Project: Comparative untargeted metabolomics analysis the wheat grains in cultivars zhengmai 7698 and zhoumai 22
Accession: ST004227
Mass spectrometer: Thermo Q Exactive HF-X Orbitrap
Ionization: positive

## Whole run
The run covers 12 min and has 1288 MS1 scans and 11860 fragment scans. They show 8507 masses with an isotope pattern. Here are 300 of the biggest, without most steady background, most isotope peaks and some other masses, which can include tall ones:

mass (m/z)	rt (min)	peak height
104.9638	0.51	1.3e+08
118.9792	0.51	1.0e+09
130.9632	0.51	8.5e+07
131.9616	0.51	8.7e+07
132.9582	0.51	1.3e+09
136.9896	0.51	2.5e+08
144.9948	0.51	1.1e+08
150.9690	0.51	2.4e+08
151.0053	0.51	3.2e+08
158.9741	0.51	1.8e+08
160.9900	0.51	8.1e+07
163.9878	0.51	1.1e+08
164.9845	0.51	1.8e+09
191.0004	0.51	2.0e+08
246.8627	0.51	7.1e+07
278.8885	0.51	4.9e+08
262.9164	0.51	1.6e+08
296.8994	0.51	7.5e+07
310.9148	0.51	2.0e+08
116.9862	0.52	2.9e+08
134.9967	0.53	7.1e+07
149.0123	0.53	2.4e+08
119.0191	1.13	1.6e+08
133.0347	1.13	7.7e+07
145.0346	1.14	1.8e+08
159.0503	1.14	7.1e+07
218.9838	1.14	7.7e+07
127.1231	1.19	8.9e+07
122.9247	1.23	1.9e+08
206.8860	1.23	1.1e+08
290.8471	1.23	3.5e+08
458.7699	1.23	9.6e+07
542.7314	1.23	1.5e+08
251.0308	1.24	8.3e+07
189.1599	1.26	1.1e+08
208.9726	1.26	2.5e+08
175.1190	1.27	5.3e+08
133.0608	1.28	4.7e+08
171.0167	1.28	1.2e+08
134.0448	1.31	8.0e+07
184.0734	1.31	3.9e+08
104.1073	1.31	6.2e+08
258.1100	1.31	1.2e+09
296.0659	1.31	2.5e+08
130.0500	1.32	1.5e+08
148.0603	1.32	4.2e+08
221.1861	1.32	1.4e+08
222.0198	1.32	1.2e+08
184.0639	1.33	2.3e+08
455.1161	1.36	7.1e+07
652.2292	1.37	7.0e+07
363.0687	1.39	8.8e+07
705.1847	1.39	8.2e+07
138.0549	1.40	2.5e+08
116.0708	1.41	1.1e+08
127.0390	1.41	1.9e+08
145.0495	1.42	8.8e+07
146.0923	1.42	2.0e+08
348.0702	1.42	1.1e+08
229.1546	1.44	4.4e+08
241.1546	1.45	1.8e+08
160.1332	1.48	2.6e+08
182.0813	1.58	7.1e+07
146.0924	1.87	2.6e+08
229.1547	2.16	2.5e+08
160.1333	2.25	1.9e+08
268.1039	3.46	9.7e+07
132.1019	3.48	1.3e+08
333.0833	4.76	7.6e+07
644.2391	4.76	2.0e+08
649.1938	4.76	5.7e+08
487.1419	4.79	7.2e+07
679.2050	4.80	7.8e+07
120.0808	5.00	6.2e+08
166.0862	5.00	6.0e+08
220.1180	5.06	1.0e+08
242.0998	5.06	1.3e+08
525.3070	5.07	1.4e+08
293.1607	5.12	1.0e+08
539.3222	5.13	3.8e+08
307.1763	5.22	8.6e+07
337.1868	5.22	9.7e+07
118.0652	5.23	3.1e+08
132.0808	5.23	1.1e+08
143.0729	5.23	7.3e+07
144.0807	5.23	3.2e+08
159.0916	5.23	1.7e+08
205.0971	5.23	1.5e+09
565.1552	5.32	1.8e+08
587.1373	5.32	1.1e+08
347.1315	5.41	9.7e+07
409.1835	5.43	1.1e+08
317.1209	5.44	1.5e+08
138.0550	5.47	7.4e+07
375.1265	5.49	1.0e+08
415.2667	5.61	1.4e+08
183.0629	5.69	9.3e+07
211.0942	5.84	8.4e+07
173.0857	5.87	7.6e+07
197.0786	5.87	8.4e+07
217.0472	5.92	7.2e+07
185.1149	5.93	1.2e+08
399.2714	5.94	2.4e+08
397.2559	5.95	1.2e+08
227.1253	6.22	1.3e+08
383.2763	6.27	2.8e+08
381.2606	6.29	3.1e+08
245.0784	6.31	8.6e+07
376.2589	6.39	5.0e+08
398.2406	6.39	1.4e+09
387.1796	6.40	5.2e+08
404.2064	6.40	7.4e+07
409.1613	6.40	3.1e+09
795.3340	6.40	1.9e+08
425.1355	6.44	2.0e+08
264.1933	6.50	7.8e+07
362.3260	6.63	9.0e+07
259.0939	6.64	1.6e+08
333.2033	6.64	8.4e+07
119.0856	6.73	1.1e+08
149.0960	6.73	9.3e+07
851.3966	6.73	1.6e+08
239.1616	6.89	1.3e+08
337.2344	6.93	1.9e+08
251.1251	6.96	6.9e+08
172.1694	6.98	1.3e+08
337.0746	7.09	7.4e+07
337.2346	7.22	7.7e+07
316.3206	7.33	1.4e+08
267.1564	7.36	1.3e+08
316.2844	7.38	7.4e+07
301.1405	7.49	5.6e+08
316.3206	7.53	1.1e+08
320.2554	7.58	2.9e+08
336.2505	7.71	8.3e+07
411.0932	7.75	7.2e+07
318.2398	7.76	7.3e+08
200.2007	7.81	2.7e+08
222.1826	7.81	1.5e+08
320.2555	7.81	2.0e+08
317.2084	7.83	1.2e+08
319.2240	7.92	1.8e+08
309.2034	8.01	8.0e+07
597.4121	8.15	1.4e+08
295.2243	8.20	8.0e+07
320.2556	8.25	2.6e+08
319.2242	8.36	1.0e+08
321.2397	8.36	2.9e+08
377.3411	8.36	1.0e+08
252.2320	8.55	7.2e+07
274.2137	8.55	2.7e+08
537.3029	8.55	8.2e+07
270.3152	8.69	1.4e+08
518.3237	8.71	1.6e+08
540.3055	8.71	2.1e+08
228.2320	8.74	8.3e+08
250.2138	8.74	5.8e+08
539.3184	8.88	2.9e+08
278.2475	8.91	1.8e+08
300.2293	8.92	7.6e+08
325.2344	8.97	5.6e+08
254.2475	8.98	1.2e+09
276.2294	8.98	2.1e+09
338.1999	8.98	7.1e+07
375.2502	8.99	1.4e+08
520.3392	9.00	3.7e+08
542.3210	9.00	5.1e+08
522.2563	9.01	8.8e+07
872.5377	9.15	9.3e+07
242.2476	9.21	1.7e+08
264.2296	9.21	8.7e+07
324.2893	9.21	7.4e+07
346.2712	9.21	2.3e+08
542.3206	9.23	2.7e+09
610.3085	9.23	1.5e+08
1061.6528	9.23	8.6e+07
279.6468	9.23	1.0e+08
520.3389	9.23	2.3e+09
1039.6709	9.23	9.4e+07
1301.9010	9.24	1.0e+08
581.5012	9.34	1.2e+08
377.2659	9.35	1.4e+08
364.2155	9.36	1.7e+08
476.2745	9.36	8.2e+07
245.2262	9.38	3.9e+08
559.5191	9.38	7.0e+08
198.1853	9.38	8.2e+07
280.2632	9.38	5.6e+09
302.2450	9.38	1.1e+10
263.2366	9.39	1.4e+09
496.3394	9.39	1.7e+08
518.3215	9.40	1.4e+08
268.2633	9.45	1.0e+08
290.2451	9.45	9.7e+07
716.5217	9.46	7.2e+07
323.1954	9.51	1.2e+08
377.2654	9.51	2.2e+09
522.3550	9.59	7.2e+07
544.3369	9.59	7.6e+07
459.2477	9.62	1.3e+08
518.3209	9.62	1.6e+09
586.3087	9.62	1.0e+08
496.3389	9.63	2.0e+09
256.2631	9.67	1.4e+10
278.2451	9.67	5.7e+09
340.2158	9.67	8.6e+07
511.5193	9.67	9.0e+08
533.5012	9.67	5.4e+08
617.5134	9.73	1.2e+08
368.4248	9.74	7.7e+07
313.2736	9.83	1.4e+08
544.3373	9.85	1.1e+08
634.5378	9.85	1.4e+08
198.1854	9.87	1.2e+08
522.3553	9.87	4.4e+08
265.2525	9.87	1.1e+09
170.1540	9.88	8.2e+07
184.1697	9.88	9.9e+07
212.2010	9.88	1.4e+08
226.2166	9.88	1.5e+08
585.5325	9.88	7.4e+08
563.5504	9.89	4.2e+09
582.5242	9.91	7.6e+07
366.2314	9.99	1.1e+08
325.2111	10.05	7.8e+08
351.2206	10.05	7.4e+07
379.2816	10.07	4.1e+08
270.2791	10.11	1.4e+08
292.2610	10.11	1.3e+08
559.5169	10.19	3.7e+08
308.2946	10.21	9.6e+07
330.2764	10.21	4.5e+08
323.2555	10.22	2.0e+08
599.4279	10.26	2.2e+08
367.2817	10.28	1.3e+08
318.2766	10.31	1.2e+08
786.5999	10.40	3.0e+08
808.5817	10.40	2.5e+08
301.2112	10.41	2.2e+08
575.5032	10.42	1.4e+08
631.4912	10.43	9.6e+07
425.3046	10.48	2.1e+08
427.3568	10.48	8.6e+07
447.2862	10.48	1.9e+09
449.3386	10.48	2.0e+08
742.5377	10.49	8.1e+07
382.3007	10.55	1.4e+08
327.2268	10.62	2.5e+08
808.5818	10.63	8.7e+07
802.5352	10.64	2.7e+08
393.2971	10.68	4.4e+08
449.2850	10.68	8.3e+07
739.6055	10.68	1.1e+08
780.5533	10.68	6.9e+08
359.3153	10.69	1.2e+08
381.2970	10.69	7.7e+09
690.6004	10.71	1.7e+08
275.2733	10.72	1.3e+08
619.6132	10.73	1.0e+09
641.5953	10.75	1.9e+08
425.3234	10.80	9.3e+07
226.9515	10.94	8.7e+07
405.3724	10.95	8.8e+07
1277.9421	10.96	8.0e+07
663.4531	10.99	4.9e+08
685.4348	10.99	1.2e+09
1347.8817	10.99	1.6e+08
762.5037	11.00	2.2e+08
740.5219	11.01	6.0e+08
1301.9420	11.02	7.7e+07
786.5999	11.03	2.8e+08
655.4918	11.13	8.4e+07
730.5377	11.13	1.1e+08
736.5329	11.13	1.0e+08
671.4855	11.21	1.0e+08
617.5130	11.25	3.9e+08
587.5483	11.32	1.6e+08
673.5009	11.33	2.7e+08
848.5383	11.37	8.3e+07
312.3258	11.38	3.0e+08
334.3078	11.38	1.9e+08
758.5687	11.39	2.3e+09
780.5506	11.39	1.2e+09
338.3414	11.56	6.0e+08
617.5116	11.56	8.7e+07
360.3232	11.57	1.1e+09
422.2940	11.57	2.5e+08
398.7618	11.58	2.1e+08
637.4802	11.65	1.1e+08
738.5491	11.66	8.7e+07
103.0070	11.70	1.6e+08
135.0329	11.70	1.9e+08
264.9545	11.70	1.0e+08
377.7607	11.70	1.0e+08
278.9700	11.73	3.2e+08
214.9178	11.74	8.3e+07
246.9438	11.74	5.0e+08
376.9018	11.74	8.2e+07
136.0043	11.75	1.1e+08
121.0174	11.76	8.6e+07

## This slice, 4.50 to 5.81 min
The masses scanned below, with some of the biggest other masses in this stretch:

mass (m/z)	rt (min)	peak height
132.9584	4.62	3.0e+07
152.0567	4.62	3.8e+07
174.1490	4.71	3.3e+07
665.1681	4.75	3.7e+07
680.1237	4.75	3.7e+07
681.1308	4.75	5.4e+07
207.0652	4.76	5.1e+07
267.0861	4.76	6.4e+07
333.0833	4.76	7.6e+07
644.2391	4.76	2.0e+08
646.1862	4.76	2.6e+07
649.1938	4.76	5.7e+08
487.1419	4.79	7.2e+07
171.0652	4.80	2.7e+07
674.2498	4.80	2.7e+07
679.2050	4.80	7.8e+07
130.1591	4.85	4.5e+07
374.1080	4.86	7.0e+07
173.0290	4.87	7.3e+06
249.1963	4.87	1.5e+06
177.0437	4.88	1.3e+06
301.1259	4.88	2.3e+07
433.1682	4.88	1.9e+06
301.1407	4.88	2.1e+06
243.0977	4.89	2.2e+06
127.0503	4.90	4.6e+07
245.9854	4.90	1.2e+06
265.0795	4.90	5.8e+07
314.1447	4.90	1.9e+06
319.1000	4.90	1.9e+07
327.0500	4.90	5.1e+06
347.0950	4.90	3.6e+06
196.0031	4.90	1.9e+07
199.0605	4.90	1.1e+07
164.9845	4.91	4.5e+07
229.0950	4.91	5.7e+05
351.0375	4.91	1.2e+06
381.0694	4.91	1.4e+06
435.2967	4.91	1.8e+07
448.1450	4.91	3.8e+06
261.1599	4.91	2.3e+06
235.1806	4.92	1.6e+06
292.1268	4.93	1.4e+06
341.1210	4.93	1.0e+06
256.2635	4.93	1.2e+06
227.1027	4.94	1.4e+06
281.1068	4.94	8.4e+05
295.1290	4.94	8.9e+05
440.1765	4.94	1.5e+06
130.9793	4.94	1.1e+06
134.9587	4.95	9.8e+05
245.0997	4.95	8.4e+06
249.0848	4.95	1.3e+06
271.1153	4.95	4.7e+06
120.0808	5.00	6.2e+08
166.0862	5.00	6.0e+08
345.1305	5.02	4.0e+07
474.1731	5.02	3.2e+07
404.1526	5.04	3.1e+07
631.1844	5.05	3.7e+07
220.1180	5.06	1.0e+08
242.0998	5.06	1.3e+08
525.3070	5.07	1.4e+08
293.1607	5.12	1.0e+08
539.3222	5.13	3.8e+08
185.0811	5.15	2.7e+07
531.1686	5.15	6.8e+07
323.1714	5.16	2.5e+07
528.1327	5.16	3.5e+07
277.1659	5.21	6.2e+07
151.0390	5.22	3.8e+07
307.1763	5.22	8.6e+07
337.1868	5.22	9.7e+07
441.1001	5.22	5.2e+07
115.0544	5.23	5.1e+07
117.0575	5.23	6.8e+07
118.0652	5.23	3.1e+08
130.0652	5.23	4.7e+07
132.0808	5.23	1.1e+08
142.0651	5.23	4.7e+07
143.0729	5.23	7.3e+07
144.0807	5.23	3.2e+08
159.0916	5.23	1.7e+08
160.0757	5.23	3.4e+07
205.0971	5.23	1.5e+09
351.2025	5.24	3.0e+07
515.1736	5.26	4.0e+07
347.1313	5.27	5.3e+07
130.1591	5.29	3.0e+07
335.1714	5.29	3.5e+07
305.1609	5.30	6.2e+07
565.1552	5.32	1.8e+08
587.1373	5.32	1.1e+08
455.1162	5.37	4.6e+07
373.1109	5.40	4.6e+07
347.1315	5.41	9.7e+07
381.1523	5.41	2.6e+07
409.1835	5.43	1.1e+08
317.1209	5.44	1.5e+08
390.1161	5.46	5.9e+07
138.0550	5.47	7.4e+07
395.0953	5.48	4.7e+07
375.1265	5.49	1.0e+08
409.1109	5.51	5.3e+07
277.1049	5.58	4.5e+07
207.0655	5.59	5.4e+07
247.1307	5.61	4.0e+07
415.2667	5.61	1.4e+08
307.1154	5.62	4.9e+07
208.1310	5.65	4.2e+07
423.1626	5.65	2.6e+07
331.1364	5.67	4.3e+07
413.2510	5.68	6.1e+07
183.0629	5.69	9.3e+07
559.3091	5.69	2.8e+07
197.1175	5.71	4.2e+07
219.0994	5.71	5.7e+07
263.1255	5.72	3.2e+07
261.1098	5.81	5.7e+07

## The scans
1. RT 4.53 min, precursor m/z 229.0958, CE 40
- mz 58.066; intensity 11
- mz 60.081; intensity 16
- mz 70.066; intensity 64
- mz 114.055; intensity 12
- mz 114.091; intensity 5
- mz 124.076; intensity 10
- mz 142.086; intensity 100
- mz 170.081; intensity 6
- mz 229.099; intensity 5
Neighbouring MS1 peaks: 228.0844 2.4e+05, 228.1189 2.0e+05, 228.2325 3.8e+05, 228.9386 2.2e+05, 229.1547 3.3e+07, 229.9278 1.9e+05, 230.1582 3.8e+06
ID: Small ions: 114.091 C6H12NO+, 114.055 C5H8NO2+, 70.066 C4H8N+, 60.081 C3H10N+, 58.066 C3H8N+. Possible markers: 70.066 (proline immonium). The spectrum may be mixed.

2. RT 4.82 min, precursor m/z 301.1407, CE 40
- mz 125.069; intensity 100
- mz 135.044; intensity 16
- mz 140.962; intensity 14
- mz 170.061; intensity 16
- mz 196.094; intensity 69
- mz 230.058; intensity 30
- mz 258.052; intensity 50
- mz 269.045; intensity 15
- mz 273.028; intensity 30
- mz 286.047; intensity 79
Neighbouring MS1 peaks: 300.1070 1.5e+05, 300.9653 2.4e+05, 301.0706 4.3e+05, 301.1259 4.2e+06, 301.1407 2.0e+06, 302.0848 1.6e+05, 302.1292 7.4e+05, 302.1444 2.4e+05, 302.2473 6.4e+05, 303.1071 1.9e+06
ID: The ion is C16H22NaO4+. This ion alone may not settle the call. The spectrum may be mixed.

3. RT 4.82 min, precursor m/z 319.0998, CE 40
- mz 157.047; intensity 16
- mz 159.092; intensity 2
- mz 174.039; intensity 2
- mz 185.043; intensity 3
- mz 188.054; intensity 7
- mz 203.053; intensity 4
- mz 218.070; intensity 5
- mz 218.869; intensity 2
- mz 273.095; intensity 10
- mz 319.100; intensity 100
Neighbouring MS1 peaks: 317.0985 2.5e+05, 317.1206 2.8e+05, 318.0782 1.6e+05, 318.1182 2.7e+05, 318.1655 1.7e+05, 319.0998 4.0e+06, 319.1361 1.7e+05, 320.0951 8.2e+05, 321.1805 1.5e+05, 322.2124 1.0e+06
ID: Ion C11H20NaO9+, likely [M+Na]+ of C11H20O9; structure open. This scan alone may not settle the call. Estimated probability 0.86.
Candidates for C11H20O9 [M+Na]+, with the chance of each:
- O=C(O)C(O)CCCOC1OC(CO)C(O)C(O)C1O 21%
- CC(=O)OCC(CO)OC1OC(CO)C(O)C(O)C1O 3%
- not listed 76%
Annotated peaks:
- m/z 319.100 C11H20NaO9+ precursor
- m/z 273.095 C10H18NaO7+
- m/z 203.053 C6H12NaO6+
- m/z 185.043 C6H10NaO5+
- m/z 157.047 C5H10NaO4+

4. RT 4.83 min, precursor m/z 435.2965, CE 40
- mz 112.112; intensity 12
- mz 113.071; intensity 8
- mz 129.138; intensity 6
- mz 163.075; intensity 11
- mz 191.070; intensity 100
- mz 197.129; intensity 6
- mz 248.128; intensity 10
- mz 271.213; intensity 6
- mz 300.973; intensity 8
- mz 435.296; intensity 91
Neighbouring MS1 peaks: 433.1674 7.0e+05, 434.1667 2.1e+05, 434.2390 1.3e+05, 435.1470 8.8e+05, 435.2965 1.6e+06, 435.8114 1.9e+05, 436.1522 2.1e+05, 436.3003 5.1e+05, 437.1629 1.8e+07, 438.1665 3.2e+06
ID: Formula only (level 4): C23H38N4O4, [M+H]+.
Annotated peaks:
- m/z 435.296 C23H39N4O4+ precursor
- m/z 271.213 C13H27N4O2+
- m/z 248.128 C14H18NO3+
- m/z 197.129 C10H17N2O2+
- m/z 191.070 C11H11O3+
- m/z 163.075 C10H11O2+
- m/z 129.138 C7H17N2+
- m/z 113.071 C5H9N2O+
- m/z 112.112 C7H14N+

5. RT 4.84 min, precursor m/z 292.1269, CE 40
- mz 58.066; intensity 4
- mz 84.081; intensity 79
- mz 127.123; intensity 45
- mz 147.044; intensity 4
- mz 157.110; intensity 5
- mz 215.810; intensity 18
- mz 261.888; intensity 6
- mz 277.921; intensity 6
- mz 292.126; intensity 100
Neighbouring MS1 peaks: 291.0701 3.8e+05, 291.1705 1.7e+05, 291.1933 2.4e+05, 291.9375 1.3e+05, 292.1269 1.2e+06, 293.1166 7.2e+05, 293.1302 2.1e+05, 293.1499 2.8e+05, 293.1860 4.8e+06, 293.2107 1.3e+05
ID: Small ions: 127.123 C7H15N2+, 84.081 C5H10N+. Possible markers: 84.081 (lysine or pipecolate immonium). Ranked ion formulas (unconfirmed): C12H19N3NaO4+ 0.09.

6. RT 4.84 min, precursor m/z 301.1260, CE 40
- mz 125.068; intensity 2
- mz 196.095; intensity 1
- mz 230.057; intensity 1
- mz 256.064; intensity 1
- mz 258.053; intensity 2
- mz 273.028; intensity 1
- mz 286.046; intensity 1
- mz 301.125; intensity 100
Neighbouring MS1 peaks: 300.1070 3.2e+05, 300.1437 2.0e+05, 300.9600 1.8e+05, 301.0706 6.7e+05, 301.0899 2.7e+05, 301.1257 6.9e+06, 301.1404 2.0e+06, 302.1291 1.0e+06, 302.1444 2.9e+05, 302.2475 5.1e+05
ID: Tentative composition C12H22NaO7+. Possibly formed in the source.

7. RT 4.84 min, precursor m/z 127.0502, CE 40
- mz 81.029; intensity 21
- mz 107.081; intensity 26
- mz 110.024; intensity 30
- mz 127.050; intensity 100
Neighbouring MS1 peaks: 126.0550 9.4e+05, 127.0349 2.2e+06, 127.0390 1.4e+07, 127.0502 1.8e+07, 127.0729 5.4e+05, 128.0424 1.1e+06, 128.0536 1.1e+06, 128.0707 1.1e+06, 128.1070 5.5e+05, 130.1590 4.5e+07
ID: Ion C5H7N2O2+, likely [M+H]+ of C5H6N2O2; structure open. The spectrum may be mixed.

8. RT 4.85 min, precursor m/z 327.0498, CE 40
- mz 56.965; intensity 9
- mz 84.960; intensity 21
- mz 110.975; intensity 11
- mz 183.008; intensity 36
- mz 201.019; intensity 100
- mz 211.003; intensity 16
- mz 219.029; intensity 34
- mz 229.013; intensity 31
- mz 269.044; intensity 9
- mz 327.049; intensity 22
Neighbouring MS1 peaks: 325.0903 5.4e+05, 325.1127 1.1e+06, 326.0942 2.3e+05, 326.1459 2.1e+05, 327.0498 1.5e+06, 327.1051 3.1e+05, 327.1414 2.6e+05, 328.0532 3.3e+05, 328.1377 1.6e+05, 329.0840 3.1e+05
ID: Reads as metal adduct ion. Estimated probability 0.68.

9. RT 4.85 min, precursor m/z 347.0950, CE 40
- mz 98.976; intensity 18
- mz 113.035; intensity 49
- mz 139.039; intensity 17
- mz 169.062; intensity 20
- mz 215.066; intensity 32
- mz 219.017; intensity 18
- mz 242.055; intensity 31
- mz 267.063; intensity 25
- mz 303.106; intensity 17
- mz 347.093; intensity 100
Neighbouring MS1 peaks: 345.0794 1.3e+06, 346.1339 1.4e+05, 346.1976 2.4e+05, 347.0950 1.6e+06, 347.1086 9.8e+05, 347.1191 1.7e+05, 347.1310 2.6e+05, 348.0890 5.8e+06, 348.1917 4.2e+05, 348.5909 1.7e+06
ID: Mass differences fit CO2 to 303.106. Small ions: 113.035 C4H5N2O2+.

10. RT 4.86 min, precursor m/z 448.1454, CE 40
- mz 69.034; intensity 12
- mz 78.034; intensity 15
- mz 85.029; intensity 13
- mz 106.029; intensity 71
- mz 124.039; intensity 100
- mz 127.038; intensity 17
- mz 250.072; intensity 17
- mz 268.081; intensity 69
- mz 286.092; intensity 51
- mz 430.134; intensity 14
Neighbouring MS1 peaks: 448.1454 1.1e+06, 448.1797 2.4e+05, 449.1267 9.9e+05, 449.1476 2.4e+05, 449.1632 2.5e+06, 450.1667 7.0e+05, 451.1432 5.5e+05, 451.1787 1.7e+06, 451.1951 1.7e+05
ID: The ion is C18H26NO12+. Estimated probability 1.00.
Annotated peaks:
- m/z 430.134 C18H24NO11+
- m/z 286.092 C12H16NO7+
- m/z 268.081 C12H14NO6+
- m/z 250.072 C12H12NO5+
- m/z 127.038 C6H7O3+
- m/z 124.039 C6H6NO2+
- m/z 106.029 C6H4NO+
- m/z 85.029 C4H5O2+
- m/z 78.034 C5H4N+
- m/z 69.034 C4H5O+

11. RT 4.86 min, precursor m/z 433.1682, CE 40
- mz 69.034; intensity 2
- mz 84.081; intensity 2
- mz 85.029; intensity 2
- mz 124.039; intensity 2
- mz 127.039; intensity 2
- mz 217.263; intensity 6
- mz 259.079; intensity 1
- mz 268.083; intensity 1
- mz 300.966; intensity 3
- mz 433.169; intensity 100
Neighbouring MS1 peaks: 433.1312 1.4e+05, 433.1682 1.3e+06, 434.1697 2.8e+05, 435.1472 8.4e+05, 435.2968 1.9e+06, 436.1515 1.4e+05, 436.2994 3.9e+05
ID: Small ions: 127.039 C6H7O3+, 85.029 C4H5O2+, 84.081 C5H10N+, 69.034 C4H5O+. Possible markers: 84.081 (lysine or pipecolate immonium).

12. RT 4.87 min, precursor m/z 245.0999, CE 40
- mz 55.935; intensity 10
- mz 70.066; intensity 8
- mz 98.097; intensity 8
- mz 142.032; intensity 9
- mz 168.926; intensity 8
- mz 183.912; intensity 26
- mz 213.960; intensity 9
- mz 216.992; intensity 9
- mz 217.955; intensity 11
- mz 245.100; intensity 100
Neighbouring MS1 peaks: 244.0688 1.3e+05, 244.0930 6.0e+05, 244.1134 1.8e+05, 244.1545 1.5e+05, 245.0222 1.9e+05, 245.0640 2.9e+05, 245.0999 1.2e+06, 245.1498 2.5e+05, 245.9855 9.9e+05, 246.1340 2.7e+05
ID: Small ions: 98.097 C6H12N+, 70.066 C4H8N+. Possible markers: 70.066 (proline immonium). The spectrum may be mixed.

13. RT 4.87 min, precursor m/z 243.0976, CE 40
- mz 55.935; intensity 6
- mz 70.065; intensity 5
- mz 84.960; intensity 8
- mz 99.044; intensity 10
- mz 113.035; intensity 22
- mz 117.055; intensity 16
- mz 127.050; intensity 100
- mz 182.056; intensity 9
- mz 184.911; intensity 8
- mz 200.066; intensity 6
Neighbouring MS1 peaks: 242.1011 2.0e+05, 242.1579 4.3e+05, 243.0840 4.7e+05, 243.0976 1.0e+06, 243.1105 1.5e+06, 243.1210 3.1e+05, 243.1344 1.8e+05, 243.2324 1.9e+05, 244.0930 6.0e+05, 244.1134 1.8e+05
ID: Ion C10H15N2O5+, likely [M+H]+ of C10H14N2O5; structure open. Estimated probability 0.98.
Candidates for C10H14N2O5 [M+H]+, with the chance of each:
- Thymidine, Cc1cn(C2CC(O)C(CO)O2)c(=O)[nH]c1=O 9%
- CC(=O)C1=NC(=O)N(C2CC(O)C(CO)O2)C1 3%
- not listed 88%
Annotated peaks:
- m/z 127.050 C5H7N2O2+
- m/z 117.055 C5H9O3+
- m/z 113.035 C4H5N2O2+
- m/z 99.044 C5H7O2+
- m/z 70.065 C4H8N+

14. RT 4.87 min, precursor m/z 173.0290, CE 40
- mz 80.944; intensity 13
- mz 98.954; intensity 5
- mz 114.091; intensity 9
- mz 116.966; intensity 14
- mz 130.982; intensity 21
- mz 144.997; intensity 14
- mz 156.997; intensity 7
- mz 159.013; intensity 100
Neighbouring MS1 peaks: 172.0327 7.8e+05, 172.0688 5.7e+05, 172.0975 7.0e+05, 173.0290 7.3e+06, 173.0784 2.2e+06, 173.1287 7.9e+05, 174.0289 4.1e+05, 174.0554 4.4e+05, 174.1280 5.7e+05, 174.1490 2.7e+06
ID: Reads as magnesium adduct ion (MgC4H6N4ONa+). Estimated probability 0.83.

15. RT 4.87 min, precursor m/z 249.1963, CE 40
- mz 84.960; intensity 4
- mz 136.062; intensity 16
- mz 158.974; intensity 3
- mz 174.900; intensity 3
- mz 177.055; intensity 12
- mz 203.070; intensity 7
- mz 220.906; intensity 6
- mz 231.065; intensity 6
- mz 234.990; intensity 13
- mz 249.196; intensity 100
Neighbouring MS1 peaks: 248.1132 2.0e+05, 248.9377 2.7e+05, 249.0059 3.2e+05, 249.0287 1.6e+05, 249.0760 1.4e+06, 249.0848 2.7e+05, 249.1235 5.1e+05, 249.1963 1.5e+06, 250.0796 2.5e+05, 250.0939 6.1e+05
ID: Unknown. The spectrum may be mixed.

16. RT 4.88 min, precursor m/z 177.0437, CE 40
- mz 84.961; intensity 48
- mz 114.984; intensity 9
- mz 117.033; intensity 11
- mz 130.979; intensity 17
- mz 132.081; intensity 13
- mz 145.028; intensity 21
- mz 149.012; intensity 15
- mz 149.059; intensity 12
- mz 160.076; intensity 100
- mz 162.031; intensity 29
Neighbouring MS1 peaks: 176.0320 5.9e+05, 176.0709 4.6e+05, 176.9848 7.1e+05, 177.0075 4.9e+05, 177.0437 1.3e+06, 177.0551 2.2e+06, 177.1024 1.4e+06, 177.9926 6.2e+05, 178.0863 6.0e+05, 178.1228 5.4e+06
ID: Reads as calcium adduct ion (CaC6H12NONa+). Estimated probability 0.76. The spectrum may be mixed.

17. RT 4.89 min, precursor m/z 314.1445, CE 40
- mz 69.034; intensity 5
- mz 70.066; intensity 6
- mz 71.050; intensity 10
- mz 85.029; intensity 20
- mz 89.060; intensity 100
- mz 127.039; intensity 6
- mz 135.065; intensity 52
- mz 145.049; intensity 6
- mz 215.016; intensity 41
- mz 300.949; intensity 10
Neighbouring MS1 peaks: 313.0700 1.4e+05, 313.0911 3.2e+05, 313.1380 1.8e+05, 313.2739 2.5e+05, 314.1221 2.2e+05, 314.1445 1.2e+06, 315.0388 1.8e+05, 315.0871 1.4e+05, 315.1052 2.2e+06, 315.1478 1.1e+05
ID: Elutes with scan 3, and together they fit one molecule, C11H20O9, as [M+Na]+ there and [M+NH4]+ here. That would make the ion C11H24NO9+.
Annotated peaks:
- m/z 145.049 C6H9O4+
- m/z 135.065 C5H11O4+
- m/z 127.039 C6H7O3+
- m/z 89.060 C4H9O2+
- m/z 85.029 C4H5O2+
- m/z 71.050 C4H7O+
- m/z 69.034 C4H5O+

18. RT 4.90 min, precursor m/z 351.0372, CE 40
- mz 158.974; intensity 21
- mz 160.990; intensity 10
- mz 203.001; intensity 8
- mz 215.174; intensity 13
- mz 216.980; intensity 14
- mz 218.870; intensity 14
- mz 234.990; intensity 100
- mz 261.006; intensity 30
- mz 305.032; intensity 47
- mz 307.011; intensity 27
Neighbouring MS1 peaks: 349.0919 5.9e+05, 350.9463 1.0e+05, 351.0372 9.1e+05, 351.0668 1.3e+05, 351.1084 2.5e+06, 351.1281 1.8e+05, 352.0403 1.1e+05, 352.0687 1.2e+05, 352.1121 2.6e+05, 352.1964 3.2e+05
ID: Mass differences fit CH2O2 to 305.032. Ranked ion formulas (unconfirmed): C11H12N4NaO6S+ 0.22. The spectrum may be mixed.

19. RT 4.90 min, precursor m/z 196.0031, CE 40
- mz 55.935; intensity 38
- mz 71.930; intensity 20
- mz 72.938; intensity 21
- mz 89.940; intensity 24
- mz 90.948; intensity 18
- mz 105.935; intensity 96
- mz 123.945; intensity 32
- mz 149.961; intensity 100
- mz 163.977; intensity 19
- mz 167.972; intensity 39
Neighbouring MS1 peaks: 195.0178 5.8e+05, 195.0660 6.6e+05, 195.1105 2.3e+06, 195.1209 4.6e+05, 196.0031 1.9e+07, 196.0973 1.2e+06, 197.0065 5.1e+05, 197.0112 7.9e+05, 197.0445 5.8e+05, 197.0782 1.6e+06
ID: Reads as inorganic or metal-containing ion. Estimated probability 0.80.

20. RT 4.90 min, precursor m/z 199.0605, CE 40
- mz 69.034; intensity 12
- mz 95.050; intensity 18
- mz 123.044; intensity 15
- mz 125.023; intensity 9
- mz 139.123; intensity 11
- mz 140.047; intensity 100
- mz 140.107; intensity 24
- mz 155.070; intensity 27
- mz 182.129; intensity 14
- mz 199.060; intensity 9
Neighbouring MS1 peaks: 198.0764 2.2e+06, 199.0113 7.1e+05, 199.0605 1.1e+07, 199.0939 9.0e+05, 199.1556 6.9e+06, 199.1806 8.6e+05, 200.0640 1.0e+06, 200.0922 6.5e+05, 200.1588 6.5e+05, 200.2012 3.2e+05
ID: Tentative composition C9H11O5+. Estimated probability 0.80. The spectrum may be mixed.
Candidates for C9H10O5 [M+H]+, with the chance of each:
- Syringic acid, COc1cc(C(=O)O)cc(OC)c1O 10%
- 3-Hydroxy-4,5-dimethoxybenzoic acid, COc1cc(C(=O)O)cc(O)c1OC 3%
- not listed 87%
Annotated peaks:
- m/z 199.060 C9H11O5+ precursor
- m/z 155.070 C8H11O3+
- m/z 140.047 C7H8O3+•
- m/z 125.023 C6H5O3+
- m/z 123.044 C7H7O2+
- m/z 95.050 C6H7O+
- m/z 69.034 C4H5O+

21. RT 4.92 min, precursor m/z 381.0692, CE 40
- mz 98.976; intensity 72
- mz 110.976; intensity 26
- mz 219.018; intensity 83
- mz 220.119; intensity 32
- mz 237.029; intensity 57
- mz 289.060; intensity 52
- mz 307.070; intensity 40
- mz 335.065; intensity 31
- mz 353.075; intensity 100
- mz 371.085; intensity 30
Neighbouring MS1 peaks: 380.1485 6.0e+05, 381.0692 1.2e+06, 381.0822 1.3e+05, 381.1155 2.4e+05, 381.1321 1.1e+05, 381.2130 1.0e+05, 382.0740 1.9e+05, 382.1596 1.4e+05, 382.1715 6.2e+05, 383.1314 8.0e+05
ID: Mass differences fit CO to 353.075, CH2O2 to 335.065, C2H2O3 to 307.070, C6H10O5 to 219.018.

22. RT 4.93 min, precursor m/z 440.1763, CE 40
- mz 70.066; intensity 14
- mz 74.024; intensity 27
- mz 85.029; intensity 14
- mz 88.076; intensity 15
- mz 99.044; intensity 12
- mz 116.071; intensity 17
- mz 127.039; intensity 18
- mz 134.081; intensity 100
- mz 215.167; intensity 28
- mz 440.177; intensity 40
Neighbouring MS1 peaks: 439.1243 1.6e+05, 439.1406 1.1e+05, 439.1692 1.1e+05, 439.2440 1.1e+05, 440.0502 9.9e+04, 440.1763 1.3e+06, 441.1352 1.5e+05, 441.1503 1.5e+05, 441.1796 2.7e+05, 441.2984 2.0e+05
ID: The ion is C17H30NO12+. Estimated probability 0.95.
Annotated peaks:
- m/z 440.177 C17H30NO12+ precursor
- m/z 215.167 C15H21N+•
- m/z 134.081 C5H12NO3+
- m/z 127.039 C6H7O3+
- m/z 116.071 C5H10NO2+
- m/z 99.044 C5H7O2+
- m/z 88.076 C4H10NO+
- m/z 85.029 C4H5O2+
- m/z 74.024 C2H4NO2+
- m/z 70.066 C4H8N+

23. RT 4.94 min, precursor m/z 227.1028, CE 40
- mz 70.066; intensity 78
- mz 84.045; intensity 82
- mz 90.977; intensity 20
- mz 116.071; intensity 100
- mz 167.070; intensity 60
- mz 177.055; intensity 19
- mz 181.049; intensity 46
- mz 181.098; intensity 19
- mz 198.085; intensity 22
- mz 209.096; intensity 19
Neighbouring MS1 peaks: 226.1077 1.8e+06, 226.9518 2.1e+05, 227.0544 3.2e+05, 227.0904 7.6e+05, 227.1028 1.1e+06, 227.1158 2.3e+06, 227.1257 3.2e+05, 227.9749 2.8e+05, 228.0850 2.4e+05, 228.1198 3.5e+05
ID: The ion is C10H15N2O4+. Estimated probability 0.99. Likely class: Carboxylic acids and derivatives.
Annotated peaks:
- m/z 181.098 C9H13N2O2+
- m/z 181.049 C9H9O4+
- m/z 167.070 C9H11O3+
- m/z 116.071 C5H10NO2+
- m/z 84.045 C4H6NO+
- m/z 70.066 C4H8N+

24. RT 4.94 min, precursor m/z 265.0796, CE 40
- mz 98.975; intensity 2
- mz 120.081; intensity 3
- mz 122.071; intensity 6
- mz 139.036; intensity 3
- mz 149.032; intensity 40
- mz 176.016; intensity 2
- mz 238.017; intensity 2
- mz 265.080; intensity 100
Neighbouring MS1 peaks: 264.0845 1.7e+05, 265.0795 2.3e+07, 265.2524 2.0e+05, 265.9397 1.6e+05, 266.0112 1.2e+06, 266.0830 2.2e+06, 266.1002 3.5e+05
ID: Appears at about the same time as scan 13, and the two masses fit one molecule, C10H14N2O5, as [M+H]+ there and [M+Na]+ here. [M+Na]+ of C10H14N2O5; best candidate, uncertain: Thymidine, Cc1cn(C2CC(O)C(CO)O2)c(=O)[nH]c1=O. Estimated probability 0.52. Likely class: Pyrimidine nucleosides.
Candidates for C10H14N2O5 [M+Na]+, with the chance of each:
- Thymidine, Cc1cn(C2CC(O)C(CO)O2)c(=O)[nH]c1=O 52%
- Cc1cn(C2OCC(O)C2CO)c(=O)nc1O 4%
- not listed 44%
Annotated peaks:
- m/z 265.080 C10H14N2NaO5+ precursor
- m/z 149.032 C5H6N2NaO2+
- m/z 120.081 C8H10N+

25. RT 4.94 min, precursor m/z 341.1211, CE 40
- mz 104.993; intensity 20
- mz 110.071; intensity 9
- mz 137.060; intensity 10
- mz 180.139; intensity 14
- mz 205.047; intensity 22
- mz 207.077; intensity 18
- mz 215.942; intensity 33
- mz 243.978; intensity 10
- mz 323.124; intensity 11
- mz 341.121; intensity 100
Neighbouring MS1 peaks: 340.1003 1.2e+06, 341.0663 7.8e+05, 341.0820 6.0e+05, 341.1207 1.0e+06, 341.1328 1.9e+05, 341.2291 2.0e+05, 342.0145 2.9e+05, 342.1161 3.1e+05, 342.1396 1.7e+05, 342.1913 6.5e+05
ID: Ion C15H18N4NaO4+, likely [M+Na]+ of C15H18N4O4; structure open. This ion alone may not settle the call. Estimated probability 0.77. The spectrum may be mixed.
Annotated peaks:
- m/z 341.121 C15H18N4NaO4+ precursor
- m/z 207.077 C10H11N2O3+
- m/z 205.047 C9H10NaO4+
- m/z 137.060 C8H9O2+
- m/z 110.071 C5H8N3+

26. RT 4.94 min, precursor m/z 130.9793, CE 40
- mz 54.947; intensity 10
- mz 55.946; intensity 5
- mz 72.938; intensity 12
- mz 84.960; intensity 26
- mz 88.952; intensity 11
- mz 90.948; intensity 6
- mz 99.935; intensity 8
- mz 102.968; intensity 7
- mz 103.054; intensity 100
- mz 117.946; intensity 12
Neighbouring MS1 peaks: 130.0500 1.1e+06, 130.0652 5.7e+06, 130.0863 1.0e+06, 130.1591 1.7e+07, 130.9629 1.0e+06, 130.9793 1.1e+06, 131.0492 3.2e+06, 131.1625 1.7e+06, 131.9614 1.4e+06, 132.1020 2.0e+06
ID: Reads as inorganic or metal-containing ion. Estimated probability 0.80. The spectrum may be mixed.

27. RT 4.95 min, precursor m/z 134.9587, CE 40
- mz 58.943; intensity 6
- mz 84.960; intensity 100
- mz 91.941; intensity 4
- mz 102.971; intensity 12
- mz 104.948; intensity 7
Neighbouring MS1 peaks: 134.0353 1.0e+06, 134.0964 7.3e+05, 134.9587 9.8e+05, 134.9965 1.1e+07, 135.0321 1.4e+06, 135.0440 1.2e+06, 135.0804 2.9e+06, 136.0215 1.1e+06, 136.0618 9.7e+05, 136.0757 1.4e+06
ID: Reads as inorganic or metal-containing ion. Estimated probability 0.80. The spectrum may be mixed.

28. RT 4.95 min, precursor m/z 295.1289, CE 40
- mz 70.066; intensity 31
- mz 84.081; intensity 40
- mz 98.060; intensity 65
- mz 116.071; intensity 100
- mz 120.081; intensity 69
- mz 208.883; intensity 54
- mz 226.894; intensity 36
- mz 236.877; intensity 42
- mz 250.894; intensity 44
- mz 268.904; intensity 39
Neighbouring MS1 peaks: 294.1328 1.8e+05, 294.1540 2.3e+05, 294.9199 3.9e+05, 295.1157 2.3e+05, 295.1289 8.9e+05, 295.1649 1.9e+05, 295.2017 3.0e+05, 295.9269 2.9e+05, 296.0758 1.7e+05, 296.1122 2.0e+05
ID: Small ions: 120.081 C8H10N+, 116.071 C5H10NO2+, 98.060 C5H8NO+, 84.081 C5H10N+, 70.066 C4H8N+. Possible markers: 120.081 (phenylalanine immonium), 84.081 (lysine or pipecolate immonium), 70.066 (proline immonium). Ranked ion formulas (unconfirmed): C14H19N2O5+ 0.08. The spectrum may be mixed.

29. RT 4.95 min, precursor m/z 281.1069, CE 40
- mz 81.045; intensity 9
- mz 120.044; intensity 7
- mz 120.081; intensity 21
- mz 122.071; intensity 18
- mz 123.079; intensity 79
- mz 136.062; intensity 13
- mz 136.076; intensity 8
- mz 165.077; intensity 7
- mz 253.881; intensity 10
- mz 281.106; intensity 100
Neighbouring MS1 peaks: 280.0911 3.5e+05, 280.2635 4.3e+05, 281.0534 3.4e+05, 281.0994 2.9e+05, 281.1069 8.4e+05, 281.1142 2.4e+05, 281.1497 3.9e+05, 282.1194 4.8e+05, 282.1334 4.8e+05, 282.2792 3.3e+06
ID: Ranked ion formulas (unconfirmed): C12H17N4O2S+ 0.79. The first would be C12H16N4O2S as [M+H]+. If C12H17N4O2S+: assigned ions: 165.077 C7H9N4O+, 136.076 C8H10NO+, 122.071 C6H8N3+, 120.081 C8H10N+, 120.044 C7H6NO+, 81.045 C4H5N2+. The spectrum may be mixed.

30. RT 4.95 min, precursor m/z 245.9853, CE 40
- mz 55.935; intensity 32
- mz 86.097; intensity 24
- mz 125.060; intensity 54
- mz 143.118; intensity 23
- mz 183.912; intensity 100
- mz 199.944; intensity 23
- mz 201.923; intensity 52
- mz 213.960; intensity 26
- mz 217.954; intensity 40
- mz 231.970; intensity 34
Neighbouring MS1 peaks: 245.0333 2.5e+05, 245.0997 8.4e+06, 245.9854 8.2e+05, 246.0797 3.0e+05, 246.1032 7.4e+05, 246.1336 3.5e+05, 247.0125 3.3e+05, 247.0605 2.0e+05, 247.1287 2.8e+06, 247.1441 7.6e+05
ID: Reads as inorganic or metal-containing ion. Estimated probability 0.80. The spectrum may be mixed.

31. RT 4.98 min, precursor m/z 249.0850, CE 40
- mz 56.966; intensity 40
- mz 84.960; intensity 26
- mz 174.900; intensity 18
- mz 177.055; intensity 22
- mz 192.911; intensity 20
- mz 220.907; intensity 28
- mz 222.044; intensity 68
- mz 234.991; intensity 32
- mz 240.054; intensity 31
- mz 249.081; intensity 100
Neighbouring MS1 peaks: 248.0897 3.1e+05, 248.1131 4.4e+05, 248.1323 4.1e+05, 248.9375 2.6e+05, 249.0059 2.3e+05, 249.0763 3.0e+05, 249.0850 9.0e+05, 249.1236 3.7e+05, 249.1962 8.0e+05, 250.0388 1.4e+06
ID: The ion is C10H14N2NaO4+. This ion alone may not settle the call. The spectrum may be mixed.

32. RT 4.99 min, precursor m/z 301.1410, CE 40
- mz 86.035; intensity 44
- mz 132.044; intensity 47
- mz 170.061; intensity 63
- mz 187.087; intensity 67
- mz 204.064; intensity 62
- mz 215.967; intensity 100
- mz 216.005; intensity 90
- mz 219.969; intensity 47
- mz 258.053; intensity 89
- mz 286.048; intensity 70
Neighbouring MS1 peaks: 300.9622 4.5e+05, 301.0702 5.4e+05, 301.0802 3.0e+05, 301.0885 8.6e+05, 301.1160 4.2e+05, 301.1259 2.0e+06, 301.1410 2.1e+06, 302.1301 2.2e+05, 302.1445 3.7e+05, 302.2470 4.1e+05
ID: No annotation. The spectrum may be mixed.

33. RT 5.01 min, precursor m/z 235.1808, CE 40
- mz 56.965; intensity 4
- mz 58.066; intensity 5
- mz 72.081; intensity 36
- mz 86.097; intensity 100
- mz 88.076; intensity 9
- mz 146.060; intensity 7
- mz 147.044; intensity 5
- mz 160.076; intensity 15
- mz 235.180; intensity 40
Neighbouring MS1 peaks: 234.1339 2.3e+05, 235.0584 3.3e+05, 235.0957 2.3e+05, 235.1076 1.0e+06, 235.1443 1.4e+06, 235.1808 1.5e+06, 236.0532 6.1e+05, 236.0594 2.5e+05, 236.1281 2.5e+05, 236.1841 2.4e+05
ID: Ion C14H23N2O+, likely [M+H]+ of C14H22N2O; structure open. Estimated probability 0.86. Likely class: Carboxylic acids and derivatives. The spectrum may be mixed.
Annotated peaks:
- m/z 235.180 C14H23N2O+ precursor
- m/z 88.076 C4H10NO+
- m/z 86.097 C5H12N+
- m/z 72.081 C4H10N+
- m/z 58.066 C3H8N+

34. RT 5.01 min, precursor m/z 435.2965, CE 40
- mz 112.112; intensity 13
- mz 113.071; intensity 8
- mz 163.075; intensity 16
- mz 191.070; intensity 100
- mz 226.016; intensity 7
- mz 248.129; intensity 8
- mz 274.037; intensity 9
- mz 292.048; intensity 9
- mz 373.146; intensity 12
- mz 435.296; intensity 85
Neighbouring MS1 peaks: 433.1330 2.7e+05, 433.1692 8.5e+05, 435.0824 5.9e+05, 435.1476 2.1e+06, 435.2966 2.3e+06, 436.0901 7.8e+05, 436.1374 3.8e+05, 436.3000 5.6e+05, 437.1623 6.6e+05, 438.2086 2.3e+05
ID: Small ions: 113.071 C5H9N2O+, 112.112 C7H14N+. Ranked ion formulas (unconfirmed): C23H39N4O4+ 0.20. The spectrum may be mixed.

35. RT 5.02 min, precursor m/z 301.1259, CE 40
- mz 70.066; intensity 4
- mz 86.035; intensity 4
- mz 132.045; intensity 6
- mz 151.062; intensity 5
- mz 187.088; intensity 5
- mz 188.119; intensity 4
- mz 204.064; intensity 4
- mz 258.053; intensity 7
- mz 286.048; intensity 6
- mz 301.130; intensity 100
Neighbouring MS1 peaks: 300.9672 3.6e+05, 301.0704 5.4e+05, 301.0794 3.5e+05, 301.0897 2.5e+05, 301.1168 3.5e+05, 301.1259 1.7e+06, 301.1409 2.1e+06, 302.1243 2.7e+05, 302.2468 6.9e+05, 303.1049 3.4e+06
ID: Small ions: 151.062 C6H7N4O+, 70.066 C4H8N+. Possible markers: 70.066 (proline immonium). The spectrum may be mixed.

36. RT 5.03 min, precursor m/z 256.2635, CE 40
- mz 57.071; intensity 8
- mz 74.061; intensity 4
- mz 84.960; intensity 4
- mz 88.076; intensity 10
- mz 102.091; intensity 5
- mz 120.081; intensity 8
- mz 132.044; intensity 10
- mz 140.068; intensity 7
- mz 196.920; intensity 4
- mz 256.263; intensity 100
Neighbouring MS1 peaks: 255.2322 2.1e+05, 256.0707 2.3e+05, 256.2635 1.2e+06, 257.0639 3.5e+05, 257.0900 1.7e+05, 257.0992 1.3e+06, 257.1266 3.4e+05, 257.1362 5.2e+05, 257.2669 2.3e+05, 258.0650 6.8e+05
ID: The ion is C16H34NO+.

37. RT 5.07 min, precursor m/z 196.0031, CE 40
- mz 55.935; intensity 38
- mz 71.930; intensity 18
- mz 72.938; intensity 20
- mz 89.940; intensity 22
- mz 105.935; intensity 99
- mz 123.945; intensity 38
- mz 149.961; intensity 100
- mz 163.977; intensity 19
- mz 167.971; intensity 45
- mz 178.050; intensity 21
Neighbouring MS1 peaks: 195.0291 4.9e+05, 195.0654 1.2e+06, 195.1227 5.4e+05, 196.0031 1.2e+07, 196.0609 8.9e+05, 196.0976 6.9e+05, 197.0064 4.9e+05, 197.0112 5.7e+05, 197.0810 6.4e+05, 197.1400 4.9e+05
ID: Reads as inorganic or metal-containing ion. Estimated probability 0.80.

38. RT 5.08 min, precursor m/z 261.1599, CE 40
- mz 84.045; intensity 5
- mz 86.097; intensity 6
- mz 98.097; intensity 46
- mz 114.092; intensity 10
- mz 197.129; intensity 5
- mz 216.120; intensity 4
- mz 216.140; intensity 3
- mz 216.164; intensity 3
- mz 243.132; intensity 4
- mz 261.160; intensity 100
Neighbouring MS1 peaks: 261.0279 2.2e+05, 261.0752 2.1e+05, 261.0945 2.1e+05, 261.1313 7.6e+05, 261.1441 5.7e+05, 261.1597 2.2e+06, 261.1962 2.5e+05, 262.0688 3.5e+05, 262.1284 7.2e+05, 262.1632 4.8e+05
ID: Ion C15H21N2O2+, likely [M+H]+ of C15H20N2O2; structure open. Estimated probability 0.73. The spectrum may be mixed.
Candidates for C15H20N2O2 [M+H]+, with the chance of each:
- Baptifoline, O=c1cccc2n1CC1CC2CN2CCC(O)CC12 7%
- O=c1cccc2n1C(O)C1CC2CN2CCCCC12 4%
- not listed 89%
Annotated peaks:
- m/z 261.160 C15H21N2O2+ precursor
- m/z 216.140 C14H18NO+
- m/z 197.129 C10H17N2O2+
- m/z 114.092 C6H12NO+
- m/z 98.097 C6H12N+
- m/z 86.097 C5H12N+
- m/z 84.045 C4H6NO+

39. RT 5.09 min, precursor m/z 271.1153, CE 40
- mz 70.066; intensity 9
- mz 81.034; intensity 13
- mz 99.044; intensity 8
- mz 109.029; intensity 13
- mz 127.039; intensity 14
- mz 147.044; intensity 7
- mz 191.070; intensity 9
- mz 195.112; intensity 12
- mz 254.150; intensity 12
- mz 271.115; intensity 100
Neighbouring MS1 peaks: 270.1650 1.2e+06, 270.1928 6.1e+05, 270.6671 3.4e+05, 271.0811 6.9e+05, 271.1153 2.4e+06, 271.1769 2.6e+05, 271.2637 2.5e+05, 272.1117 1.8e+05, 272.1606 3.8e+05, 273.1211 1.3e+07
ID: Small ions: 99.044 C5H7O2+, 81.034 C5H5O+, 70.066 C4H8N+. Possible markers: 70.066 (proline immonium).

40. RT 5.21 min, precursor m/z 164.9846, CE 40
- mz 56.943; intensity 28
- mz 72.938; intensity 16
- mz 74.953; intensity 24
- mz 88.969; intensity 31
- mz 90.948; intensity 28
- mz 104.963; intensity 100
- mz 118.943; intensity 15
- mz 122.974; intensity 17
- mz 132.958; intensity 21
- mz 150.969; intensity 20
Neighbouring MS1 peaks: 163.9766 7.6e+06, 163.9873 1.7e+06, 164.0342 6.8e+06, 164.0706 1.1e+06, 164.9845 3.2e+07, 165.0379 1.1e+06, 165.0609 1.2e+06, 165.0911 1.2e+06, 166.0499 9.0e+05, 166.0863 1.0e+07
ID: Reads as inorganic or metal-containing ion. Estimated probability 0.80.

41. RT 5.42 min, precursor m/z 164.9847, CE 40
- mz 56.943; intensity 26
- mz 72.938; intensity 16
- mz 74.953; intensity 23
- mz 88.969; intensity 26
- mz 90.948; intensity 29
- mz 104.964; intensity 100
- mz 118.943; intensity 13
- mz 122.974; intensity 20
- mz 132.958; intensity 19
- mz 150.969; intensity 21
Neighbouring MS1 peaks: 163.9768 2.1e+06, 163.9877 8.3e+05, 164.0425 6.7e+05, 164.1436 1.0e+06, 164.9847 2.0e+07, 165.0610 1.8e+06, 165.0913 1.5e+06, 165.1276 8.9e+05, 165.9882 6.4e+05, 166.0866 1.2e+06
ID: Reads as inorganic or metal-containing ion. Estimated probability 0.80.

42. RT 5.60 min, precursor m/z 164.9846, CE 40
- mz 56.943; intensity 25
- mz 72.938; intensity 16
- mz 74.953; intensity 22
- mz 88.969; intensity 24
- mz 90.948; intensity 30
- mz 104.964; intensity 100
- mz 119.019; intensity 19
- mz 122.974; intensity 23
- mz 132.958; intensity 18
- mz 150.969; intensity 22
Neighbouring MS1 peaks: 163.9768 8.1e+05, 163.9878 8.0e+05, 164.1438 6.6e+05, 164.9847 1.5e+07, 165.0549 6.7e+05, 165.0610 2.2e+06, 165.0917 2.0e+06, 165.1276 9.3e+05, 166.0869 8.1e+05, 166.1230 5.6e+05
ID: Reads as inorganic or metal-containing ion. Estimated probability 0.80.

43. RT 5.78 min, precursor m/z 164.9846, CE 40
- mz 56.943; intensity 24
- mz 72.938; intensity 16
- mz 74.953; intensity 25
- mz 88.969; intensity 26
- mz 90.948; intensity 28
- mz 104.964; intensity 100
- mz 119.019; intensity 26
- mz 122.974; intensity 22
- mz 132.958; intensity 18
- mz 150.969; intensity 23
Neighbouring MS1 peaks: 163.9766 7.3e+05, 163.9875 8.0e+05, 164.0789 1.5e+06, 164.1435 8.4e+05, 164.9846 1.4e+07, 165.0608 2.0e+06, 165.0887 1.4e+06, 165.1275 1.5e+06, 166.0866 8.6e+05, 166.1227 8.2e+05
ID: Reads as inorganic or metal-containing ion. Estimated probability 0.80.

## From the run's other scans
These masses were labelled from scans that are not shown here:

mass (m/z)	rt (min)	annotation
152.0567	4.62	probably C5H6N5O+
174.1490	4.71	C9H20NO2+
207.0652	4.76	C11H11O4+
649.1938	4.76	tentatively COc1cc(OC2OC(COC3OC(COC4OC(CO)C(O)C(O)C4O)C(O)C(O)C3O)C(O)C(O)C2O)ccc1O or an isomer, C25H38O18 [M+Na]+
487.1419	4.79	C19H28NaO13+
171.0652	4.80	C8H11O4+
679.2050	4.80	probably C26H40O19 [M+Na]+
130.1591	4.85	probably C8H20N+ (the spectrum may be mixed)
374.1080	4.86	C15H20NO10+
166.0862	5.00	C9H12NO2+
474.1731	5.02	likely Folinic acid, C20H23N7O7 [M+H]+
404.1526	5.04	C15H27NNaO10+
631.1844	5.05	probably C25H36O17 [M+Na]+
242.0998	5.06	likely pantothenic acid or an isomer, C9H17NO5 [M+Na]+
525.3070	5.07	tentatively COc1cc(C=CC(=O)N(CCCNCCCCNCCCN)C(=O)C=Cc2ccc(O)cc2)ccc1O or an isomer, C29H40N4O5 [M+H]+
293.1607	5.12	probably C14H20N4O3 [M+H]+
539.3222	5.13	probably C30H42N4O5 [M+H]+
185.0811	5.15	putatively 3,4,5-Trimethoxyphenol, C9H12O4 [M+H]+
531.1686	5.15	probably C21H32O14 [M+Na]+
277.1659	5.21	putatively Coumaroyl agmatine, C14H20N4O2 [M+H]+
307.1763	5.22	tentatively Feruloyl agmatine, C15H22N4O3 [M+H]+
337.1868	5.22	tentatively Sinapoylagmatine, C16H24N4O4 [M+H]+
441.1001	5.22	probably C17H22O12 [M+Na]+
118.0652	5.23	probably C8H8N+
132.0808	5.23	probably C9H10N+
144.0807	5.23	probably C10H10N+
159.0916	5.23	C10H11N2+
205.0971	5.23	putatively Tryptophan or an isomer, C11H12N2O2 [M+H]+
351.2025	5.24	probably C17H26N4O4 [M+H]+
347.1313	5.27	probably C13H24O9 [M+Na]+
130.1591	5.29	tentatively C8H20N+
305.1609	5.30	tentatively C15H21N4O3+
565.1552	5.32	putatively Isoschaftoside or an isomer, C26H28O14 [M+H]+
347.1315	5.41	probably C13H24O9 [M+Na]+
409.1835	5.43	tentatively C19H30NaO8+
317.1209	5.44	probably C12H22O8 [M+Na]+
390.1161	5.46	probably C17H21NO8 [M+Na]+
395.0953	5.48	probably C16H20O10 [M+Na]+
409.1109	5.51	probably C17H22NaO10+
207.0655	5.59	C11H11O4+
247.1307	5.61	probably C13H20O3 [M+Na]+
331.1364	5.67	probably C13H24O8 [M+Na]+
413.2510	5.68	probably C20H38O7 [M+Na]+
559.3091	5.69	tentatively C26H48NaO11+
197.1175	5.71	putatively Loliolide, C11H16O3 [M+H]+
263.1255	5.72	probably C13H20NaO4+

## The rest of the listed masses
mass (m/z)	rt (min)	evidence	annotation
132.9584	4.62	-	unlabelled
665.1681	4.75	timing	probably [M+K]+ of the molecule that gives 649.1938 (C25H38O18)
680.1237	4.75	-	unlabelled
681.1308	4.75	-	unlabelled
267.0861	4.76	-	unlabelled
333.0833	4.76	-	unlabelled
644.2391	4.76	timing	probably [M+NH4]+ of the molecule that gives 649.1938 (C25H38O18)
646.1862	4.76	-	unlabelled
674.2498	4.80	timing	probably [M+NH4]+ of the molecule that gives 679.2050 (C26H40O19)
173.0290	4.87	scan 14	probably a magnesium adduct ion
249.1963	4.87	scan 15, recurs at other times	unlabelled (perhaps background, or a peak's tail)
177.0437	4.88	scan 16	probably a calcium adduct ion
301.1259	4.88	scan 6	tentatively C12H22NaO7+
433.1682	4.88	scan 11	unlabelled
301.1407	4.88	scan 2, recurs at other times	probably C16H22NaO4+ (the spectrum may be mixed) (perhaps background, or a peak's tail)
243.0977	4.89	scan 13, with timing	probably [M+H]+ of the molecule that gives 265.0795 (tentatively Thymidine)
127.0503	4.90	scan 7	probably C5H6N2O2 [M+H]+ (the spectrum may be mixed)
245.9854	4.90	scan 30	probably an inorganic or metal-containing ion
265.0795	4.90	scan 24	tentatively Thymidine, C10H14N2O5 [M+Na]+
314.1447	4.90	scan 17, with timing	probably [M+NH4]+ of the molecule that gives 319.1000 (C11H20O9)
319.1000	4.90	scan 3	probably C11H20O9 [M+Na]+
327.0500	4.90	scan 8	probably a metal adduct ion
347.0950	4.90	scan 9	unlabelled
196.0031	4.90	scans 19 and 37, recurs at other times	probably an inorganic or metal-containing ion (perhaps background, or a peak's tail)
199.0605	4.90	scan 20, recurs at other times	tentatively C9H11O5+ (the spectrum may be mixed) (perhaps background, or a peak's tail)
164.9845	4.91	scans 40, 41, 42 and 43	probably an inorganic or metal-containing ion
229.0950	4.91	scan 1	unlabelled
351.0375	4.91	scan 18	unlabelled
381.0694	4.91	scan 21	unlabelled
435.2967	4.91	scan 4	probably C23H38N4O4 [M+H]+
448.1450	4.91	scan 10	C18H26NO12+
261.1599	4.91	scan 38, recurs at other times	probably C15H20N2O2 [M+H]+ (the spectrum may be mixed) (perhaps background, or a peak's tail)
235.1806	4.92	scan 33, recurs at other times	probably C14H22N2O [M+H]+ (the spectrum may be mixed) (perhaps background, or a peak's tail)
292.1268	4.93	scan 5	unlabelled
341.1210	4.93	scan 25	probably C15H18N4O4 [M+Na]+ (the spectrum may be mixed)
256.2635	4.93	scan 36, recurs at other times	probably C16H34NO+ (perhaps background, or a peak's tail)
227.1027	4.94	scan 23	C10H15N2O4+
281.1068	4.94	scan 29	unlabelled
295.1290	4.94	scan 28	unlabelled
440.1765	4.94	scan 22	C17H30NO12+
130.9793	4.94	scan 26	probably an inorganic or metal-containing ion
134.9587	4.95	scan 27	probably an inorganic or metal-containing ion
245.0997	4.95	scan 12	unlabelled
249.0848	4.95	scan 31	probably C10H14N2NaO4+ (the spectrum may be mixed)
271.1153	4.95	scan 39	unlabelled
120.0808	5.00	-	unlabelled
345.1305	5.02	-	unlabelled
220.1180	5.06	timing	probably [M+H]+ of the molecule that gives 242.0998 (likely pantothenic acid or an isomer)
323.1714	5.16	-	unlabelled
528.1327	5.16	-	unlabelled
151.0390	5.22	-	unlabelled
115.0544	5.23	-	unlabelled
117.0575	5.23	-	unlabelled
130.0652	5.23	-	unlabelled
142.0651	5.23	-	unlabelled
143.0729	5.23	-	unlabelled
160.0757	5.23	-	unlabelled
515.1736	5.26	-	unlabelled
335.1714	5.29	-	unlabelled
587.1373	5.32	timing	probably [M+Na]+ of the molecule that gives 565.1552 (putatively Isoschaftoside or an isomer)
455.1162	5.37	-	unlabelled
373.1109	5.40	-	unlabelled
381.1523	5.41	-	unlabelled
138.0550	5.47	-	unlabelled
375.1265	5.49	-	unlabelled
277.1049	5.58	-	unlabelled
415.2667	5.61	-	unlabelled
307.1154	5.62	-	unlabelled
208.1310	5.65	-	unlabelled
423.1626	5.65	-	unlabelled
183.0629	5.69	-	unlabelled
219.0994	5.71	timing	probably [M+Na]+ of the molecule that gives 197.1175 (putatively Loliolide)
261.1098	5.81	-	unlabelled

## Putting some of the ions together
- At 4.76 min, 3 masses probably come from one molecule, tentatively COc1cc(OC2OC(COC3OC(COC4OC(CO)C(O)C(O)C4O)C(O)C(O)C3O)C(O)C(O)C2O)ccc1O or an isomer (C25H38O18): 649.1938 [M+Na]+, 644.2391 [M+NH4]+ and 665.1681 [M+K]+.
- At 4.80 min, 2 masses probably come from one molecule, C26H40O19: 679.2050 [M+Na]+ and 674.2498 [M+NH4]+.
- At 4.90 min, 2 masses probably come from one molecule, tentatively Thymidine (C10H14N2O5): 265.0795 [M+Na]+ and 243.0977 [M+H]+.
- At 4.90 min, 2 masses probably come from one molecule, C11H20O9: 319.1000 [M+Na]+ and 314.1447 [M+NH4]+.
- At 5.06 min, 2 masses probably come from one molecule, likely pantothenic acid or an isomer (C9H17NO5): 242.0998 [M+Na]+ and 220.1180 [M+H]+.
- At 5.32 min, 2 masses probably come from one molecule, putatively Isoschaftoside or an isomer (C26H28O14): 565.1552 [M+H]+ and 587.1373 [M+Na]+.
- At 5.71 min, 2 masses probably come from one molecule, putatively Loliolide (C11H16O3): 197.1175 [M+H]+ and 219.0994 [M+Na]+.